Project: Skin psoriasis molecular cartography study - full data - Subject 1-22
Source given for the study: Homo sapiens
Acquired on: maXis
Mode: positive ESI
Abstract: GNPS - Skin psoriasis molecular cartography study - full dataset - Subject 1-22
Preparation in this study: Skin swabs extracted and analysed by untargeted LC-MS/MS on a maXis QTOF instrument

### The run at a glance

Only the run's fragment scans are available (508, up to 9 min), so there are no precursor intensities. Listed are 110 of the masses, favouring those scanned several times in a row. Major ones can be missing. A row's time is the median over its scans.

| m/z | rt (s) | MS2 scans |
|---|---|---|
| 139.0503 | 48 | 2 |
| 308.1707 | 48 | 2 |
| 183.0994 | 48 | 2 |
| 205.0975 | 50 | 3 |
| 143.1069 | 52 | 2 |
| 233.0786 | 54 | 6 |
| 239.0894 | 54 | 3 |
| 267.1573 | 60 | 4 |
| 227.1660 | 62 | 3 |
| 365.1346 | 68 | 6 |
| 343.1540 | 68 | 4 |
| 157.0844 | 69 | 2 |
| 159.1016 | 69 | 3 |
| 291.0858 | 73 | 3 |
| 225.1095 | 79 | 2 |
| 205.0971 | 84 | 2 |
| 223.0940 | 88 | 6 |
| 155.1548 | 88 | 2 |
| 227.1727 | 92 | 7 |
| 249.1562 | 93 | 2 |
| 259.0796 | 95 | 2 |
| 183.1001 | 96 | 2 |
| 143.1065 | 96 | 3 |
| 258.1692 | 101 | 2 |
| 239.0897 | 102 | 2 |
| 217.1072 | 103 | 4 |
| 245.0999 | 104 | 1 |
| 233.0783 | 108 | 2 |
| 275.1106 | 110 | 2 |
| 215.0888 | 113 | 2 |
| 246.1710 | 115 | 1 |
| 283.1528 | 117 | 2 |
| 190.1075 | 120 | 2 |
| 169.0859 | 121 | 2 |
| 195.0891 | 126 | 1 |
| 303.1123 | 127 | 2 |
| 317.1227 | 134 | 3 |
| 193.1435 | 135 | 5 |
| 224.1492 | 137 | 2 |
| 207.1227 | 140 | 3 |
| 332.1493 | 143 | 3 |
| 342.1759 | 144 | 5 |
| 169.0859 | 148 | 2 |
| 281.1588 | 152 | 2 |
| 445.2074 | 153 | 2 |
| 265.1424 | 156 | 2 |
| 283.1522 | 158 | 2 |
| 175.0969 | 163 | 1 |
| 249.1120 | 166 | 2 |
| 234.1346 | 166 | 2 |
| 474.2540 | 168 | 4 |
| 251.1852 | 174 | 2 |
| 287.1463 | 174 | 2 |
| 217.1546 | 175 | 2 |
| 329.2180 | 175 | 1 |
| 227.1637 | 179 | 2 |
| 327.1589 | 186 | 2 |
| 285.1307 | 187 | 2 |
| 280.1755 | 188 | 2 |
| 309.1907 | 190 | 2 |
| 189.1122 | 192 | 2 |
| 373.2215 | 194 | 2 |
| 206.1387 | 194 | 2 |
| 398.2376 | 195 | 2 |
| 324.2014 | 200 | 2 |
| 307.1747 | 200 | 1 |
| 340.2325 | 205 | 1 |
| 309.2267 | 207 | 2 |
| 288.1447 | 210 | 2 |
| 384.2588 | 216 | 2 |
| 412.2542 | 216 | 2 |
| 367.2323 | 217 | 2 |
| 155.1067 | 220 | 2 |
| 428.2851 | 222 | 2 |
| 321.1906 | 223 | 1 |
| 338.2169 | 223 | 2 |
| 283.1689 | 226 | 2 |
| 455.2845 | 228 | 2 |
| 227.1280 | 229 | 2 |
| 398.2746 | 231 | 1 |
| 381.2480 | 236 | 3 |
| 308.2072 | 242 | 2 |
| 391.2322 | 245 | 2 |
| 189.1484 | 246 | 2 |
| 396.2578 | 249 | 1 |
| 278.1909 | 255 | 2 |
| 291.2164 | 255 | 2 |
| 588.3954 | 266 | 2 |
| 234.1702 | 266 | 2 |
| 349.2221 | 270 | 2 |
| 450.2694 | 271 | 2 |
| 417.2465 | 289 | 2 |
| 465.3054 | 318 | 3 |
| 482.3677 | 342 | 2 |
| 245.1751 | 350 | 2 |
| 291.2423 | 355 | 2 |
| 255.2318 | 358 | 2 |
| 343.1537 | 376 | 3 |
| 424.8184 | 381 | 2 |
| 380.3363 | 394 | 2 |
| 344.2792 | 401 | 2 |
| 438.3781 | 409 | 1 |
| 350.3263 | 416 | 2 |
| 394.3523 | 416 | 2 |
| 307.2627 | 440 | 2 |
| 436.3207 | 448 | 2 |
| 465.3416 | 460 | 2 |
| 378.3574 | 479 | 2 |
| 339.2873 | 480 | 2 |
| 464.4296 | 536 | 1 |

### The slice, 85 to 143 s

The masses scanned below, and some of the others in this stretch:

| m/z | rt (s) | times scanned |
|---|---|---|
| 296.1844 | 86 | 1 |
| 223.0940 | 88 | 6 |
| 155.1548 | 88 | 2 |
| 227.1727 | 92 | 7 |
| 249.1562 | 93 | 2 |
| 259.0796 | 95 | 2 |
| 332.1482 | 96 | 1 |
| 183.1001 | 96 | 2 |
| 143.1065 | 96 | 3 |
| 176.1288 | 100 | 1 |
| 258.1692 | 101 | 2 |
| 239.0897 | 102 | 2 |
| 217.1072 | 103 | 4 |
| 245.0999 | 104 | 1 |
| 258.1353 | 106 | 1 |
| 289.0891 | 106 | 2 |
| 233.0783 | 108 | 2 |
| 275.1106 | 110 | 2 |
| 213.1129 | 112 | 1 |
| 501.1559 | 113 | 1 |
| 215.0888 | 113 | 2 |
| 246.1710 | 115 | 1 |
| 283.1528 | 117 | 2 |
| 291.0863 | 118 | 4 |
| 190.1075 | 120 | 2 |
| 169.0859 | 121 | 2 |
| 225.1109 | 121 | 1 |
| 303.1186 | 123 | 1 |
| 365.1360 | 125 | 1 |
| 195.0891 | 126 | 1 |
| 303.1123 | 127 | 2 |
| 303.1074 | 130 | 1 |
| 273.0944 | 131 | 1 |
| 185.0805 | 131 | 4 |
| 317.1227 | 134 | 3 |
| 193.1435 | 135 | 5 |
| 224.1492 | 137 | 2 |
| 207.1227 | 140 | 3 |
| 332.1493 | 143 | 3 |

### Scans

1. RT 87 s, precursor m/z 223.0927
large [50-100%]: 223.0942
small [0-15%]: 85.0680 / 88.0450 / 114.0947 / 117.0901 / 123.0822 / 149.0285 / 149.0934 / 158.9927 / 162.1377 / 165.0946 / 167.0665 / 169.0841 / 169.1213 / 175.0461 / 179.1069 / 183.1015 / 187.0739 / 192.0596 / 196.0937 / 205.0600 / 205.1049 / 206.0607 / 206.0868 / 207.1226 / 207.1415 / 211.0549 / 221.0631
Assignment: Best ion formula, uncertain: C10H16NaO4+. A better scan would help confirm this.

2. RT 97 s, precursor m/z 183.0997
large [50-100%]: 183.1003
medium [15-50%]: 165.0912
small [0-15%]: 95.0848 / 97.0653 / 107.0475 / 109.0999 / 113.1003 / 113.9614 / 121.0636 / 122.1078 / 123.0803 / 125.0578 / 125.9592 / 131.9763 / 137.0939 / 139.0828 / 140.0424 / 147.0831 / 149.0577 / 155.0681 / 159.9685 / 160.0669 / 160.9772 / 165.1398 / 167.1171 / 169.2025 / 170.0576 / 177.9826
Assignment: Best ion formula, uncertain: C6H11N6O+.

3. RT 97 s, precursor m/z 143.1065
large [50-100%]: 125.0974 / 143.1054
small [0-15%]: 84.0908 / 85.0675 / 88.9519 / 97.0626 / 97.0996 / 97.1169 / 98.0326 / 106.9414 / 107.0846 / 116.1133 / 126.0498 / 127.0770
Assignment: The ion is C8H15O2+. A better scan would help confirm this.

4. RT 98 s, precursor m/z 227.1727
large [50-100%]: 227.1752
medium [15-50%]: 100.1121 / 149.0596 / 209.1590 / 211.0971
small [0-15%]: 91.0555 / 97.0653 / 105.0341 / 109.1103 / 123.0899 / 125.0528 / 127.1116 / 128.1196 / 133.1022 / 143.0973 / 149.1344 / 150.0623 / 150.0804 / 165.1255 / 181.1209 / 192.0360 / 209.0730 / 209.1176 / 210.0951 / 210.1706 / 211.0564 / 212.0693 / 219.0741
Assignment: Small ions: 100.1121 C6H14N+.

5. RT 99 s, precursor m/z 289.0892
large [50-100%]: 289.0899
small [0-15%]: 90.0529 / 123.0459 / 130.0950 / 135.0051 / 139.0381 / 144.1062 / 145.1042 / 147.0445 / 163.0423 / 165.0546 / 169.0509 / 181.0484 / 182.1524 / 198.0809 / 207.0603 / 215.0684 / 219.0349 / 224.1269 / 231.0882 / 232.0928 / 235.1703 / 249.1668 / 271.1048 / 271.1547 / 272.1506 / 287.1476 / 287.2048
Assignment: Unassigned.

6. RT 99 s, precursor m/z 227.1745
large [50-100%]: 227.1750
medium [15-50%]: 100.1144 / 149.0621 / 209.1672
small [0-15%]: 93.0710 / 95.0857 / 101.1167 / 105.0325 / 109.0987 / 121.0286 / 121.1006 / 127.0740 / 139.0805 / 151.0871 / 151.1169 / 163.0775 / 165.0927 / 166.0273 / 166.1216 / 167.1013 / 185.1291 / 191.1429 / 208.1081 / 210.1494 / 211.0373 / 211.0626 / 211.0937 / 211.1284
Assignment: Best ion formula, uncertain: C12H23N2O2+.

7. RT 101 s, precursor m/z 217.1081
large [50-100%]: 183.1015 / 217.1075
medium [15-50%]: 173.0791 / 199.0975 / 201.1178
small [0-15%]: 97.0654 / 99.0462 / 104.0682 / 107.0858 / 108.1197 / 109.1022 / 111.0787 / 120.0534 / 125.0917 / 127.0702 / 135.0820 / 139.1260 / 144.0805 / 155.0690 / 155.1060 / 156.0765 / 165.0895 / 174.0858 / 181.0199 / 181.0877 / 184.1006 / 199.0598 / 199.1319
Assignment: Best ion formula, uncertain: C10H17O5+. Another ion of the same compound would help confirm this.

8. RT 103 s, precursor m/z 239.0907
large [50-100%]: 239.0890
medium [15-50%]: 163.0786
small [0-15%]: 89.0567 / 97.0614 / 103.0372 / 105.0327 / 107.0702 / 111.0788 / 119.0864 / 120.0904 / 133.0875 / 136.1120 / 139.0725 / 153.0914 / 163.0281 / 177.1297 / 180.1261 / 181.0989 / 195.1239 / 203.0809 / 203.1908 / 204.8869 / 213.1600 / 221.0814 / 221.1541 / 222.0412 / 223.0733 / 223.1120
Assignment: Losses from the precursor: H2O to 221.0814, C3H2O3 to 153.0914. Small ions: 119.0864 C9H11+, 107.0702 C4H11O3+.

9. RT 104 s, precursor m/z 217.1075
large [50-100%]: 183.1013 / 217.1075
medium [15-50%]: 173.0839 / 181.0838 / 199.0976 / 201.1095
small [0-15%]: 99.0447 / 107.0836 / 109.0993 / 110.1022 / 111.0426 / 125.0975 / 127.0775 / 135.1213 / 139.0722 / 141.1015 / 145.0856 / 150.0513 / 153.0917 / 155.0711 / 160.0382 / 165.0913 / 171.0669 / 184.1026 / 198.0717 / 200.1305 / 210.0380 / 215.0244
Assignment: Best ion formula, uncertain: C10H17O5+. Another ion of the same compound would help confirm this.

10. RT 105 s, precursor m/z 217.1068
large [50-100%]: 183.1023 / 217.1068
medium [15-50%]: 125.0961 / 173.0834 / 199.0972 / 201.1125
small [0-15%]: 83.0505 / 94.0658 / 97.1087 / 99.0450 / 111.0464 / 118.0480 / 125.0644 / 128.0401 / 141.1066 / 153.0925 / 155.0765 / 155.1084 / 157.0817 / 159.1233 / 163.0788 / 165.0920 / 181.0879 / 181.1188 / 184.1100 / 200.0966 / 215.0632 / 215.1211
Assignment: Best ion formula, uncertain: C10H17O5+. Another ion of the same compound would help confirm this.

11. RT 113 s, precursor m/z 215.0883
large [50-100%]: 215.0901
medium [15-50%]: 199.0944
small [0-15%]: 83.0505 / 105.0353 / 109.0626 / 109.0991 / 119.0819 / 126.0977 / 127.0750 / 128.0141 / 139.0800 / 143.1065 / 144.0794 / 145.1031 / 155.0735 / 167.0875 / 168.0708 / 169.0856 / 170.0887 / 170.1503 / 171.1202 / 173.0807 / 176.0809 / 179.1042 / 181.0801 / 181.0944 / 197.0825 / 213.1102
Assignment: Best ion formula, uncertain: C8H16NaO5+. Another ion of the same compound would help confirm this.

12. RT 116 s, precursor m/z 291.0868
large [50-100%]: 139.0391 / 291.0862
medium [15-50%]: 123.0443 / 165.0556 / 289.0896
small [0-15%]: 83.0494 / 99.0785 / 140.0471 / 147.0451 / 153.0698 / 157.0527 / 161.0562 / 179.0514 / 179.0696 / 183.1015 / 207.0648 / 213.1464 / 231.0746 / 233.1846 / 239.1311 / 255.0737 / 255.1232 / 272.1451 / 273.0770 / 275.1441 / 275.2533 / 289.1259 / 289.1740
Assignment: Likely formula C15H14O6 ([M+H]+, ion C15H15O6+). Likely class: Flavonoids.
Ranked candidates for C15H14O6 [M+H]+: epicatechin, Oc1cc(O)c2c(c1)OC(c1ccc(O)c(O)c1)C(O)C2, p=26%; 2-(2,3-dihydroxyphenyl)-3,4-dihydro-2H-chromene-3,5,7-triol, Oc1cc(O)c2c(c1)OC(c1cccc(O)c1O)C(O)C2, p=10%; other, p=64%
Fragment ions: 83.0494: C5H7O+; 123.0443: C7H7O2+; 139.0391: C7H7O3+; 147.0451: C9H7O2+; 153.0698: C12H9+; 165.0556: C9H9O3+; 179.0696: C10H11O3+; 207.0648: C11H11O4+ loss of C4H4O2; 273.0770: C15H13O5+ loss of H2O; 291.0862: precursor

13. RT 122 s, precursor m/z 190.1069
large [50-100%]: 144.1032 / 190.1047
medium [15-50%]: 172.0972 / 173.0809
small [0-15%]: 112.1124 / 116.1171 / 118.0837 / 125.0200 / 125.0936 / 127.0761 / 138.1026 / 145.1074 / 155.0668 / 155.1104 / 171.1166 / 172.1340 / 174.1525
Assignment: Losses from the precursor: NH3 to 173.0809, H2O to 172.0972. Small ions: 127.0761 C7H11O2+, 112.1124 C7H14N+.

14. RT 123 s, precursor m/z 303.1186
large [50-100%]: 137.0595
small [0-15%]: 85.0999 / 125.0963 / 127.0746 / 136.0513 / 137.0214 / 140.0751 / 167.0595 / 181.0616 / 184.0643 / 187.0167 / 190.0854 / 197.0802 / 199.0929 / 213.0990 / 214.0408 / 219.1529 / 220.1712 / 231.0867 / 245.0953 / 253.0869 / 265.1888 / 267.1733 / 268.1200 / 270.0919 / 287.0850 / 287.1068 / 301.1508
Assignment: Best ion formula, uncertain: C15H20NaO5+. A better scan would help confirm this.
Fragment ions: 85.0999: C6H13+; 125.0963: C8H13O+; 127.0746: C7H11O2+; 137.0214: C5H6NaO3+; 137.0595: C8H9O2+; 181.0616: C11H10NaO+; 197.0802: C10H13O4+; 199.0929: C8H16NaO4+

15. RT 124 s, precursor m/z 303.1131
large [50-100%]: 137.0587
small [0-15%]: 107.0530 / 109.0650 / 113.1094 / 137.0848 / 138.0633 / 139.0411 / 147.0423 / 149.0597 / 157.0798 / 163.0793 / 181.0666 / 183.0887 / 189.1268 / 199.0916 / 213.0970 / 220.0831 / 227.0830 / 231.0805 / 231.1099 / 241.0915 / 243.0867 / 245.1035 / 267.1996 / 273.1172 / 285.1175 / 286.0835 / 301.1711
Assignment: Tentative formulas, best first: C11H19N4O4S+ 0.19.

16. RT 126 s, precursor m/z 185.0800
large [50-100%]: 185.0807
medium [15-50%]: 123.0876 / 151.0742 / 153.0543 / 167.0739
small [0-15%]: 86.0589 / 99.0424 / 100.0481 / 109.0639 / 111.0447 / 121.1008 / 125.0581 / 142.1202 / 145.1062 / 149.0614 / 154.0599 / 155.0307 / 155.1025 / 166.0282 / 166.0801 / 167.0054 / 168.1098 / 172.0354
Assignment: Best ion formula, uncertain: C9H13O4+.

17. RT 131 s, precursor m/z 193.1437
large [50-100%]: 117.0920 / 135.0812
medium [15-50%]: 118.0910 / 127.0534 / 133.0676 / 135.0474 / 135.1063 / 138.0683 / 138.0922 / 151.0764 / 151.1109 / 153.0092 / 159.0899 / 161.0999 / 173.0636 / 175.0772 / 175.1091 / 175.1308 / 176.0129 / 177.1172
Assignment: The ion is C9H21O4+. A better scan would help confirm this. Much of the strong signal is not assigned to this ion.

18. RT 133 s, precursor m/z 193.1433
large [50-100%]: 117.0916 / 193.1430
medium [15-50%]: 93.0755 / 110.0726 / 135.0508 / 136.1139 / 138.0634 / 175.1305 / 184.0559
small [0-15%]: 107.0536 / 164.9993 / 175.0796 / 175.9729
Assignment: Best ion formula, uncertain: C9H21O4+.

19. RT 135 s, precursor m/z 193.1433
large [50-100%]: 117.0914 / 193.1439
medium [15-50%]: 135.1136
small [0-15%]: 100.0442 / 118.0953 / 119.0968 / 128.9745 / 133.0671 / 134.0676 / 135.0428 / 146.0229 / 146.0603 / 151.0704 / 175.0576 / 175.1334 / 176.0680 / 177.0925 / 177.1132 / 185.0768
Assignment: Best ion formula, uncertain: C9H21O4+.
Fragment ions: 117.0914: C6H13O2+ loss of C3H8O2; 175.1334: C9H19O3+ loss of H2O; 193.1439: precursor

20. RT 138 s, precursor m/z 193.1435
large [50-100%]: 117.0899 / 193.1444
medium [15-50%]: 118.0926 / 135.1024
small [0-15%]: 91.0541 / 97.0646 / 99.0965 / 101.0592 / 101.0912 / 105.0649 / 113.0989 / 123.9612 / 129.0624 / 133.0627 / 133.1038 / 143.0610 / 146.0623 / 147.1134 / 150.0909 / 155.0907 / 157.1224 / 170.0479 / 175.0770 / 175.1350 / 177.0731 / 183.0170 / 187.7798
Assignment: Likely formula C9H20O4 ([M+H]+, ion C9H21O4+).
Ranked candidates for C9H20O4 [M+H]+: CC(CO)OCCCOCCCO (in silico), p=8%; 3-[3-(3-hydroxypropoxy)propoxy]propan-1-ol, OCCCOCCCOCCCO, p=4%; other, p=88%
Fragment ions: 91.0541: C7H7+; 97.0646: C6H9O+; 101.0592: C5H9O2+; 117.0899: C6H13O2+ loss of C3H8O2; 135.1024: C6H15O3+ loss of C3H6O; 157.1224: C9H17O2+ loss of 2 H2O; 193.1444: precursor

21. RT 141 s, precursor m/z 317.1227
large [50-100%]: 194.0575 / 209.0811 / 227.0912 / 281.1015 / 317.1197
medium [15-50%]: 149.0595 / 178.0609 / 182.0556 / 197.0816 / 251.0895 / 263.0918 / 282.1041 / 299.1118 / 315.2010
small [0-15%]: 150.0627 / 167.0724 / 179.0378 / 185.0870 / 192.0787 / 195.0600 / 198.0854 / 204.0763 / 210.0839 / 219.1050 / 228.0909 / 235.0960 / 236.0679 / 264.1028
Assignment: Losses from the precursor: H2O to 299.1118, 2 H2O to 281.1015, 3 H2O to 263.0918.

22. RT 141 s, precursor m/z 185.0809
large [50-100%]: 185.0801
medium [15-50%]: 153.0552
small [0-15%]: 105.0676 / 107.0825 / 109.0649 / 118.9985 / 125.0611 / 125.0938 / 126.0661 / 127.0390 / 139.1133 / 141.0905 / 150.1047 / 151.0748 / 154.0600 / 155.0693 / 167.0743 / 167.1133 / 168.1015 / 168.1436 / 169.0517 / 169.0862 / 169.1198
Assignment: Likely formula C9H12O4 ([M+H]+, ion C9H13O4+).

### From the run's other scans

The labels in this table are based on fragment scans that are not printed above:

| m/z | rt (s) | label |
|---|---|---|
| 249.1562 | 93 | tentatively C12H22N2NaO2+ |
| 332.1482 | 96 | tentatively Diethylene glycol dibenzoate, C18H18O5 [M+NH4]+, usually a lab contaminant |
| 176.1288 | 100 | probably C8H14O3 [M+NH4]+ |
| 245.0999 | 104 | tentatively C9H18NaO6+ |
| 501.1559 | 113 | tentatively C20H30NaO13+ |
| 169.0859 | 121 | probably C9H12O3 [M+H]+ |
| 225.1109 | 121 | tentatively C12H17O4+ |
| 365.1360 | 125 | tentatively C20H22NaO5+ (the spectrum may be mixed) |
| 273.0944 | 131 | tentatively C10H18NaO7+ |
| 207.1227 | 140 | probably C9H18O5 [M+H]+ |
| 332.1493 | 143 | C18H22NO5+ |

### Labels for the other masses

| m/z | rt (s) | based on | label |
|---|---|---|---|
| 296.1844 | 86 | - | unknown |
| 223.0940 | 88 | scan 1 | tentatively C10H16NaO4+ |
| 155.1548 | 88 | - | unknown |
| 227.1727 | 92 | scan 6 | tentatively C12H23N2O2+ |
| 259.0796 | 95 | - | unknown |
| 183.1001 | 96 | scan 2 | tentatively C6H11N6O+ |
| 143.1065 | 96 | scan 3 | probably C8H15O2+ |
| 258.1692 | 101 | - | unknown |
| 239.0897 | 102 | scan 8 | unknown |
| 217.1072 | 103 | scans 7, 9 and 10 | tentatively C10H17O5+ |
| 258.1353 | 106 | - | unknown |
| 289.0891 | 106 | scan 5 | unknown |
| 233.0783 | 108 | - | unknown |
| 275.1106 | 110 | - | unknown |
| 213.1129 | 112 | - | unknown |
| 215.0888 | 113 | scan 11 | tentatively C8H16NaO5+ |
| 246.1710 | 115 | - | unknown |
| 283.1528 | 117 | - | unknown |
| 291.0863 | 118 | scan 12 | probably C15H14O6 [M+H]+ |
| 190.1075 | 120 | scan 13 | unknown |
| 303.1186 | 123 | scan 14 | tentatively C15H20NaO5+ |
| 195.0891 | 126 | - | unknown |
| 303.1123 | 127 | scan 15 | unknown |
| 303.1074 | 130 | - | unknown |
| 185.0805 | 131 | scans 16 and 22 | probably C9H12O4 [M+H]+ |
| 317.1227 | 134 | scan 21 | unknown |
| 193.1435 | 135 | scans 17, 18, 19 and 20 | probably C9H20O4 [M+H]+ |
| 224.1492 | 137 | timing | probably [M+NH4]+ of the molecule that gives 207.1227 (C9H18O5) |

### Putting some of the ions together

- At 140 s, 2 masses probably come from one molecule, C9H18O5: 207.1227 [M+H]+ and 224.1492 [M+NH4]+.